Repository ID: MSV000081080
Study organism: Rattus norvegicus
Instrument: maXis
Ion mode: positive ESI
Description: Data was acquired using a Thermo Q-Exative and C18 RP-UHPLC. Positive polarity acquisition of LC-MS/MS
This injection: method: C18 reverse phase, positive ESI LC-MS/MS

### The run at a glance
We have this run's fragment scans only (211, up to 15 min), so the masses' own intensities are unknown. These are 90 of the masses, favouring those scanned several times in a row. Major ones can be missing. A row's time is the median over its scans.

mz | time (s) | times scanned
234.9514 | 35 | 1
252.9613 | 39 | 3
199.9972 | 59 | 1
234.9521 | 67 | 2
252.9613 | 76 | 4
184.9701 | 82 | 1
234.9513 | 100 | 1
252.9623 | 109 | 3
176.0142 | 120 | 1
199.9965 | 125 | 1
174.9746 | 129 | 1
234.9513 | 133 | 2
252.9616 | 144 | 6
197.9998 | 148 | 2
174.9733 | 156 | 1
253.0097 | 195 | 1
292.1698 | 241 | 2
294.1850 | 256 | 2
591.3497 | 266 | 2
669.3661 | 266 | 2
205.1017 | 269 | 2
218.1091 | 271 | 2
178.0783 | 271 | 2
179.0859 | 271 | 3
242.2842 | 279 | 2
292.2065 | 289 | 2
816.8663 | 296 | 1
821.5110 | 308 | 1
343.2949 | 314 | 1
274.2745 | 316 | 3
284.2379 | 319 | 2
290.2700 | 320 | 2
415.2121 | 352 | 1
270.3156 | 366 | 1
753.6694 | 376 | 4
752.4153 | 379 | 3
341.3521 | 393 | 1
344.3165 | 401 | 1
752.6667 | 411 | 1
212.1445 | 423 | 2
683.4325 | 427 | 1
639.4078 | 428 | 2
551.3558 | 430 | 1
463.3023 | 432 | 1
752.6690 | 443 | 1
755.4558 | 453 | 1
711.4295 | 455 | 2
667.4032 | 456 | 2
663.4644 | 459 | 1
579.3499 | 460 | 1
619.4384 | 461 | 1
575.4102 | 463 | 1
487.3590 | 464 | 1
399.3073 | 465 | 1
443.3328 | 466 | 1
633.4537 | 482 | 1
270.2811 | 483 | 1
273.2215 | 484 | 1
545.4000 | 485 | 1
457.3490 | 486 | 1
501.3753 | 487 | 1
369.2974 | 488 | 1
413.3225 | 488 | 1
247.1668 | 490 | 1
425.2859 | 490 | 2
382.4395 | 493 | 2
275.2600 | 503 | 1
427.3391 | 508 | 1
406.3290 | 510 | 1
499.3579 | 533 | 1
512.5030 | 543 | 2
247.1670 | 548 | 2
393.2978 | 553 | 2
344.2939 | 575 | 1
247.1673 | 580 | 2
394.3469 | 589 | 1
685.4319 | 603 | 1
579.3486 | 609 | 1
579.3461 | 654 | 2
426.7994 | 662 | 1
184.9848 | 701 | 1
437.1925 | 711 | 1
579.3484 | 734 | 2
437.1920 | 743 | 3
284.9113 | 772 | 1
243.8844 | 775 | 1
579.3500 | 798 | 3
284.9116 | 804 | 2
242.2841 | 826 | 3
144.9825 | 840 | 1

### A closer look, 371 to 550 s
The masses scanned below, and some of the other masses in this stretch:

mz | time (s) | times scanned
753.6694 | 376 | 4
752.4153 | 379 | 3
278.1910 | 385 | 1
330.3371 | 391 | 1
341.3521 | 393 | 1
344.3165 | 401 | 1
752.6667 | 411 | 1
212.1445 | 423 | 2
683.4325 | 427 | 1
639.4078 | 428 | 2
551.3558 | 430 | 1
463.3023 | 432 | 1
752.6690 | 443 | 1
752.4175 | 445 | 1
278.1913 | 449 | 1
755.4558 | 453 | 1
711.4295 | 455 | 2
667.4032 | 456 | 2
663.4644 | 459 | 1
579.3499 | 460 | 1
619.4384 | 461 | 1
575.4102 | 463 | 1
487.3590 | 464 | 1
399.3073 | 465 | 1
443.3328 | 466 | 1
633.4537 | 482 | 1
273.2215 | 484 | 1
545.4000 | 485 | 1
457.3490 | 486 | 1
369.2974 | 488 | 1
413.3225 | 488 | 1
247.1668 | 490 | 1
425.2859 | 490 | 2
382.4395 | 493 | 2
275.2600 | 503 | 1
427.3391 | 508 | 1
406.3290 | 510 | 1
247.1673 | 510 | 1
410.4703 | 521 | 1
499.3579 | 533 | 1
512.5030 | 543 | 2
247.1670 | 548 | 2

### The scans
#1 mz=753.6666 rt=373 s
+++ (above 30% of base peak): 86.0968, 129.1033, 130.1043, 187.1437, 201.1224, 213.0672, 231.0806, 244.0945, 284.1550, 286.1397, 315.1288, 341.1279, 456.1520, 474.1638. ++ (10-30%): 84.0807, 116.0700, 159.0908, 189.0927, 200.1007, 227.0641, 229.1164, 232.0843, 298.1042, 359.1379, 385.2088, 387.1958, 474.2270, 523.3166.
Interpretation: Low-mass fragments fit 129.1033 C6H13N2O+, 116.0700 C5H10NO2+, 86.0968 C5H12N+, 84.0807 C5H10N+. Possible markers: 86.0968 (leucine or isoleucine immonium), 84.0807 (lysine or pipecolate immonium).

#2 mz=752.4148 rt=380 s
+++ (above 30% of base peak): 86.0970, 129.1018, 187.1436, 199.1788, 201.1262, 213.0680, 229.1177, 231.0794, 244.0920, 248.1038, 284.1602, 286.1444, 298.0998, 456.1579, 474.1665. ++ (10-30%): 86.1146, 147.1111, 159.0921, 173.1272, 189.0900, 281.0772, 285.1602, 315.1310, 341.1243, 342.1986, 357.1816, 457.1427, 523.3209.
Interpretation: Low-mass fragments fit 159.0921 C10H11N2+, 86.0970 C5H12N+. Possible markers: 159.0921 (tryptophan immonium), 86.0970 (leucine or isoleucine immonium).

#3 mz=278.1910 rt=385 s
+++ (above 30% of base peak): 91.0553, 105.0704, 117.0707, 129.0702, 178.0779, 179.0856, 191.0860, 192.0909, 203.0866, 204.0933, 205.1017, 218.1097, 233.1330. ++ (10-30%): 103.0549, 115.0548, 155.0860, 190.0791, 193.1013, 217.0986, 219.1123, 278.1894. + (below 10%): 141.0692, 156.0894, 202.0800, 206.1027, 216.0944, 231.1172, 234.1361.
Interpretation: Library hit: Amitriptyline; C20H23N; [M+H]+; CN(C)CCC=C1c2ccccc2CCc2ccccc21.
Annotated peaks:
- 91.0553 C7H7+ benzyl/tropylium
- 103.0549 C8H7+
- 105.0704 C8H9+
- 115.0548 C9H7+
- 117.0707 C9H9+
- 129.0702 C10H9+
- 155.0860 C12H11+
- 178.0779 C14H10+•
- 179.0856 C14H11+ (C6H13N lost)
- 190.0791 C15H10+•
- 191.0860 C15H11+ (C5H13N lost)
- 193.1013 C15H13+ (C5H11N lost)
- 204.0933 C16H12+•
- 205.1017 C16H13+ (C4H11N lost)
- 218.1097 C17H14+•
- 233.1330 C18H17+ (C2H7N lost)
- 278.1894 precursor

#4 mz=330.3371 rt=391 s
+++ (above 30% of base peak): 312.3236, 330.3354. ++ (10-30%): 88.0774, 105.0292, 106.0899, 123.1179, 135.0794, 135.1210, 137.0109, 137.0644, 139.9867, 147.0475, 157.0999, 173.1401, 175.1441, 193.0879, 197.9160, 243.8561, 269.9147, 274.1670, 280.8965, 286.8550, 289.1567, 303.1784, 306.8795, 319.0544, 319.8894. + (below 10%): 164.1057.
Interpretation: Ion formula probably C20H44NO2+. Some main peaks are unassigned, so the spectrum may be mixed.

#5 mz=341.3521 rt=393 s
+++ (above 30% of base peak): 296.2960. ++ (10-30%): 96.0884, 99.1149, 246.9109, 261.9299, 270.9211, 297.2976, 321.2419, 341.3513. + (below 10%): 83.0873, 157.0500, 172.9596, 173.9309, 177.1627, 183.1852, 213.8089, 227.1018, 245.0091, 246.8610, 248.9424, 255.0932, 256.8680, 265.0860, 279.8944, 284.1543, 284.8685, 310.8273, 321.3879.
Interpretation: Ion formula probably C21H45N2O+. A better scan would help confirm this. Confidence 0.82.
Annotated peaks:
- 183.1852 C11H23N2+
- 296.2960 C19H38NO+ (C2H7N lost)
- 341.3513 precursor

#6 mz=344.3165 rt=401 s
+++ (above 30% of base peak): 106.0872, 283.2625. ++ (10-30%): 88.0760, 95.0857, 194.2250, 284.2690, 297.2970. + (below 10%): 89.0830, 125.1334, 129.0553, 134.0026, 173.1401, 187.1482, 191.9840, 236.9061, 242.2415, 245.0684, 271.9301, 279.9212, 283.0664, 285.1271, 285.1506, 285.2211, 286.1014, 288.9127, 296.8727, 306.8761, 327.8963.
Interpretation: [M+H]+ of C20H41NO3; a weak lead is N,N-bis(2-hydroxyethyl)hexadecanamide, CCCCCCCCCCCCCCCC(=O)N(CCO)CCO or something close to it. Confidence 0.50.
Annotated peaks:
- 88.0760 C4H10NO+
- 95.0857 C7H11+
- 106.0872 C4H12NO2+
- 125.1334 C9H17+
- 129.0553 C6H9O3+
- 187.1482 C14H19+
- 283.2625 C18H35O2+ (C2H7NO lost)

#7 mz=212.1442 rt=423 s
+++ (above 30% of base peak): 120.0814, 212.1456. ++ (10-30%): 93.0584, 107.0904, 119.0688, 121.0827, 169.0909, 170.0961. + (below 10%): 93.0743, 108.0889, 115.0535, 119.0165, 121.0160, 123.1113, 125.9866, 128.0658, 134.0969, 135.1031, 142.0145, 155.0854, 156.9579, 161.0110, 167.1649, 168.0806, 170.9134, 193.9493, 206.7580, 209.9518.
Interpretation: C15H18N+; most likely C15H17N as [M+H]+. No structure assigned. Confidence 0.94.
Annotated peaks:
- 93.0584 C6H7N+•
- 115.0535 C9H7+ (C6H11N lost)
- 120.0814 C8H10N+ (C7H8 lost)
- 134.0969 C9H12N+ (C6H6 lost)
- 155.0854 C12H11+ (C3H7N lost)
- 168.0806 C12H10N+ (C3H8 lost)
- 170.0961 C12H12N+ (C3H6 lost)
- 212.1456 precursor

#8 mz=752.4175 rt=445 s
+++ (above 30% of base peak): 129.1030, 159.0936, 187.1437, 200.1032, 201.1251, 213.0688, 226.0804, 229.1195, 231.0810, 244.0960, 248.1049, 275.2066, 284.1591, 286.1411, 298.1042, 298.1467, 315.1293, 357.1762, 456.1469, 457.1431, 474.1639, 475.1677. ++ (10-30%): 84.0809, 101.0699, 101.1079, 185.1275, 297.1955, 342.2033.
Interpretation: Low-mass fragments fit 129.1030 C6H13N2O+, 101.1079 C5H13N2+, 84.0809 C5H10N+. Possible markers: 84.0809 (lysine or pipecolate immonium).

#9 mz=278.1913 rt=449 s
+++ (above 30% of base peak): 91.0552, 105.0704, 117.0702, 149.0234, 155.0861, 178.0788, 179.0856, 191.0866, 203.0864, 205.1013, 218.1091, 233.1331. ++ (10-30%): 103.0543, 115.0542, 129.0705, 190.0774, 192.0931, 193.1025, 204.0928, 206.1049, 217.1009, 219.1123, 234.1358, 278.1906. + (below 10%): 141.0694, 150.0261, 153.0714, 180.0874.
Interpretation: C20H23N, seen as [M+H]+. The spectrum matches Amitriptyline, CN(C)CCC=C1c2ccccc2CCc2ccccc21 (MSI level 2).
Annotated peaks:
- 91.0552 C7H7+ benzyl/tropylium
- 103.0543 C8H7+
- 105.0704 C8H9+
- 115.0542 C9H7+
- 117.0702 C9H9+
- 129.0705 C10H9+
- 141.0694 C11H9+
- 155.0861 C12H11+
- 178.0788 C14H10+•
- 179.0856 C14H11+ (C6H13N lost)
- 190.0774 C15H10+•
- 191.0866 C15H11+ (C5H13N lost)
- 192.0931 C15H12+•
- 193.1025 C15H13+ (C5H11N lost)
- 204.0928 C16H12+•
- 205.1013 C16H13+ (C4H11N lost)
- 218.1091 C17H14+•
- 233.1331 C18H17+ (C2H7N lost)
- 278.1906 precursor

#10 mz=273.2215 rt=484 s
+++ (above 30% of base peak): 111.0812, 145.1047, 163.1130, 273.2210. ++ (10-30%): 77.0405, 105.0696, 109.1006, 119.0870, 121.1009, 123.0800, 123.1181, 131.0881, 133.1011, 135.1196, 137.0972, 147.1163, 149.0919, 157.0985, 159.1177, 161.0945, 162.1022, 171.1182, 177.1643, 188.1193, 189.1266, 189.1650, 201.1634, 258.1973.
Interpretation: Composition C19H29O+; not identified further. Confidence 0.97.
Annotated peaks:
- 105.0696 C8H9+
- 109.1006 C8H13+
- 111.0812 C7H11O+
- 121.1009 C9H13+
- 123.0800 C8H11O+
- 123.1181 C9H15+
- 133.1011 C10H13+
- 137.0972 C9H13O+
- 147.1163 C11H15+
- 159.1177 C12H15+
- 163.1130 C11H15O+
- 171.1182 C13H15+
- 177.1643 C13H21+ (C6H8O lost)
- 188.1193 C13H16O+•
- 189.1650 C14H21+ (C5H8O lost)
- 201.1634 C15H21+ (C4H8O lost)
- 258.1973 C18H26O+•
- 273.2210 precursor

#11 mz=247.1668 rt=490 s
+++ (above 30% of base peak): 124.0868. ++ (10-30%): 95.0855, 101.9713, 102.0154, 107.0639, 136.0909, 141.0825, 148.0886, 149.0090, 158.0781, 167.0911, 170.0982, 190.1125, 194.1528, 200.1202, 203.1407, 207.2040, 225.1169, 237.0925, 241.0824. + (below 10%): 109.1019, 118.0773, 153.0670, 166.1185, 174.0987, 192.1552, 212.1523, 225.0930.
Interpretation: Ion formula probably C12H19N6+. A better scan would help confirm this. Some main peaks are unassigned, so the spectrum may be mixed.

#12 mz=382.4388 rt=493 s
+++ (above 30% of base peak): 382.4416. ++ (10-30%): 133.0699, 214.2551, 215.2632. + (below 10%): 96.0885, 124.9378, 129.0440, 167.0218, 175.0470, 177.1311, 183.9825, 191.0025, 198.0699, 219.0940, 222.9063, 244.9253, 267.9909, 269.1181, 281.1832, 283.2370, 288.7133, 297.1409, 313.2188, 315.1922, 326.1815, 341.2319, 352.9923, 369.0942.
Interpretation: Ion formula probably C26H56N+. A better scan would help confirm this.

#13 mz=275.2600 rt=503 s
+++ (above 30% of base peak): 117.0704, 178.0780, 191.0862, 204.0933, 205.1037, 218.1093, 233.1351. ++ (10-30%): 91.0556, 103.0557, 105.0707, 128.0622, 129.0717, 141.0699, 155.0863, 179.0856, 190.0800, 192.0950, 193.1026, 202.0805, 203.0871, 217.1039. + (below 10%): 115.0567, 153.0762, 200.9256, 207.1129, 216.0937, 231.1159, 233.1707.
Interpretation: Unknown.

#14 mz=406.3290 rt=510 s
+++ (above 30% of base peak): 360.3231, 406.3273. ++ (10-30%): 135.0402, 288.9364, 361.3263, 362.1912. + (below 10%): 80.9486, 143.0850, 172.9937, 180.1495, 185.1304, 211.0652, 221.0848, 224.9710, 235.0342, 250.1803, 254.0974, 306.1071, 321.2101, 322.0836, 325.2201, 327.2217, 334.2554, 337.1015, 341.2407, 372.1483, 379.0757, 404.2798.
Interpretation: Ion formula probably C23H45NNaO3+. This ion alone may not settle the call. Confidence 0.70.
Annotated peaks:
- 143.0850 C11H11+
- 360.3231 C22H43NNaO+ (CH2O2 lost)
- 406.3273 precursor

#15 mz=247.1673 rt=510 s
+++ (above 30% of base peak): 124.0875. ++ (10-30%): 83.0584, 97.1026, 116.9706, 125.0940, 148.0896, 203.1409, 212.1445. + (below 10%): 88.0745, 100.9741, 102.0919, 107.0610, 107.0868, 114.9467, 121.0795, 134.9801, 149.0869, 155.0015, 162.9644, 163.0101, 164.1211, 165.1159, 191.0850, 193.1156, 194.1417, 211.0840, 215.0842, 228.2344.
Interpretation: Ion formula probably C12H19N6+. A better scan would help confirm this. Confidence 0.83.
Annotated peaks:
- 107.0610 C6H7N2+
- 107.0868 C8H11+
- 124.0875 C6H10N3+

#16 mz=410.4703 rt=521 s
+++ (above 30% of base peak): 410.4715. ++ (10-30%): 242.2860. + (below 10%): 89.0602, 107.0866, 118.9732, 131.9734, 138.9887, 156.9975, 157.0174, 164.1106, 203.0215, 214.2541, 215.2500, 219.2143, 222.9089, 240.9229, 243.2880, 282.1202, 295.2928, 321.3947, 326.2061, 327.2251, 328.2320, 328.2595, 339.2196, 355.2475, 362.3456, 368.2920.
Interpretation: Ion formula probably C28H60N+. A better scan would help confirm this.

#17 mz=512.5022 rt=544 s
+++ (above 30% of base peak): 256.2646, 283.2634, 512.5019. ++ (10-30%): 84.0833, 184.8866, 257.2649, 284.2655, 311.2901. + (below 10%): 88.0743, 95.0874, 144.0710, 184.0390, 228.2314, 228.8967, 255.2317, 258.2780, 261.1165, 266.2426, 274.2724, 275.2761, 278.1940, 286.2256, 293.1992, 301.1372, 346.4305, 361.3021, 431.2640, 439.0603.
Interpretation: Composition C32H66NO3+; not identified further. A better scan would help confirm this. Confidence 0.91.
Annotated peaks:
- 255.2317 C16H31O2+
- 256.2646 C16H34NO+
- 283.2634 C18H35O2+
- 512.5019 precursor

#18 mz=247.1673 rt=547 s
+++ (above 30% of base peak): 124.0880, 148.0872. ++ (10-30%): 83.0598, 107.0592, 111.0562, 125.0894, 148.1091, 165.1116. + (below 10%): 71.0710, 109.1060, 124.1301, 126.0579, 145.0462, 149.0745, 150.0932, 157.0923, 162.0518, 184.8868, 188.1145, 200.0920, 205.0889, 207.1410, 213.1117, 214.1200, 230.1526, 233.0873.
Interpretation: Composition C12H19N6+; not identified further. A better scan would help confirm this. Confidence 0.90.
Annotated peaks:
- 83.0598 C4H7N2+
- 124.0880 C6H10N3+
- 148.0872 C8H10N3+ (C4H9N3 lost)

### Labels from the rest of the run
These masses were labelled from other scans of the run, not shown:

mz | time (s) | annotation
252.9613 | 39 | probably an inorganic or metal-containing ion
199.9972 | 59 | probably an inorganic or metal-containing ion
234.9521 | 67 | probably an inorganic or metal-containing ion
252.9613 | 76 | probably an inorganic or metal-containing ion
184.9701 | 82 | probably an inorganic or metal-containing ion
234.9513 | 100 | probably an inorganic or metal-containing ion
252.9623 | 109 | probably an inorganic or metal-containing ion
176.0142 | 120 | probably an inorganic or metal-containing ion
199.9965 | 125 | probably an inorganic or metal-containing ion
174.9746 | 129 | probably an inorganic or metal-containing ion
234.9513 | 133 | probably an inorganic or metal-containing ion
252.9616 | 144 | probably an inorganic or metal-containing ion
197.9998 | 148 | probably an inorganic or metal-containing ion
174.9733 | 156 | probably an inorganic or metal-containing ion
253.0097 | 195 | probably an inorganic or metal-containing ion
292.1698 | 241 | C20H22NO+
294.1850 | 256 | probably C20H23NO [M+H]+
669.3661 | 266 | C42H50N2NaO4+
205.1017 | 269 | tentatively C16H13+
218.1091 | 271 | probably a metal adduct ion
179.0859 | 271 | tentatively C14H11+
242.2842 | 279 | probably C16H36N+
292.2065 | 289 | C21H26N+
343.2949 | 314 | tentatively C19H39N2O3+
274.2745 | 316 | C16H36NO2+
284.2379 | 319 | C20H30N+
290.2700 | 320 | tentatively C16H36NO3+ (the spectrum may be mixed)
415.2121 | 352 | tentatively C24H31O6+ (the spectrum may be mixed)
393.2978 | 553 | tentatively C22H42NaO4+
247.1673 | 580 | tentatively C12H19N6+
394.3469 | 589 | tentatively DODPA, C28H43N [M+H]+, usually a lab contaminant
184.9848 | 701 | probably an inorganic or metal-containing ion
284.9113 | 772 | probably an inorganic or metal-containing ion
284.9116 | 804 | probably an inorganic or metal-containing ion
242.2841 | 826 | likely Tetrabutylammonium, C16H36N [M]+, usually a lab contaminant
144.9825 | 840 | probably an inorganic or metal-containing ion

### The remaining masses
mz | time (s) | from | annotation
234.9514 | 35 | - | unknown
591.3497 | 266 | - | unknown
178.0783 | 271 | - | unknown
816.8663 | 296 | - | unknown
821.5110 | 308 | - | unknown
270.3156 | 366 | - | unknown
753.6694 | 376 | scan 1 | unknown
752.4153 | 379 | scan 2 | unknown
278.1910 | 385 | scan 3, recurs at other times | putatively Amitriptyline, C20H23N [M+H]+ (perhaps background, or a peak's tail)
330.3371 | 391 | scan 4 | tentatively C20H44NO2+ (the spectrum may be mixed)
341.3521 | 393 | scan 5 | tentatively C21H45N2O+
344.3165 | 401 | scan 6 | tentatively N,N-bis(2-hydroxyethyl)hexadecanamide or an isomer, C20H41NO3 [M+H]+, usually a lab contaminant
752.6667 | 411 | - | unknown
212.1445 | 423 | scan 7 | probably C15H17N [M+H]+
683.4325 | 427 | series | probably a PEG-type polymer or detergent, one of a series with steps of C2H4O
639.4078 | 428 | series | probably a PEG-type polymer or detergent, one of a series with steps of C2H4O
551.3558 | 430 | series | probably a PEG-type polymer or detergent, one of a series with steps of C2H4O
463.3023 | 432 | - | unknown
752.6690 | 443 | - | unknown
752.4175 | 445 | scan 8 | unknown
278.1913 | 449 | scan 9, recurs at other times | putatively Amitriptyline, C20H23N [M+H]+ (perhaps background, or a peak's tail)
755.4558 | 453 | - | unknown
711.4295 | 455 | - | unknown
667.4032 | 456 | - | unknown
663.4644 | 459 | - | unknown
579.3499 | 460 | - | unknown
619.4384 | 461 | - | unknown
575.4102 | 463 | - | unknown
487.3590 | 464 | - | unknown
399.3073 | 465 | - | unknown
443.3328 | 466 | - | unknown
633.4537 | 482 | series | probably a PEG-type polymer or detergent, one of a series with steps of C2H4O
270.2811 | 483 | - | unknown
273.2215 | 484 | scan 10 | C19H29O+
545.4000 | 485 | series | probably a PEG-type polymer or detergent, one of a series with steps of C2H4O
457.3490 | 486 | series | probably a PEG-type polymer or detergent, one of a series with steps of C2H4O
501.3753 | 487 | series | probably a PEG-type polymer or detergent, one of a series with steps of C2H4O
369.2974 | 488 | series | probably a PEG-type polymer or detergent, one of a series with steps of C2H4O
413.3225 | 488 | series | probably a PEG-type polymer or detergent, one of a series with steps of C2H4O
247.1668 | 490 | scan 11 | tentatively C12H19N6+ (the spectrum may be mixed)
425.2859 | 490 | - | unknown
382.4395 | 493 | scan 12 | tentatively C26H56N+
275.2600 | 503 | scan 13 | unknown
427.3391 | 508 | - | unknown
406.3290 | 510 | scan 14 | tentatively C23H45NNaO3+
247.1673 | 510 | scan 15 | tentatively C12H19N6+
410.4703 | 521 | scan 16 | tentatively C28H60N+
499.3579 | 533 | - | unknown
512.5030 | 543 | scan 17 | probably C32H66NO3+
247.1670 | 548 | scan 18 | probably C12H19N6+
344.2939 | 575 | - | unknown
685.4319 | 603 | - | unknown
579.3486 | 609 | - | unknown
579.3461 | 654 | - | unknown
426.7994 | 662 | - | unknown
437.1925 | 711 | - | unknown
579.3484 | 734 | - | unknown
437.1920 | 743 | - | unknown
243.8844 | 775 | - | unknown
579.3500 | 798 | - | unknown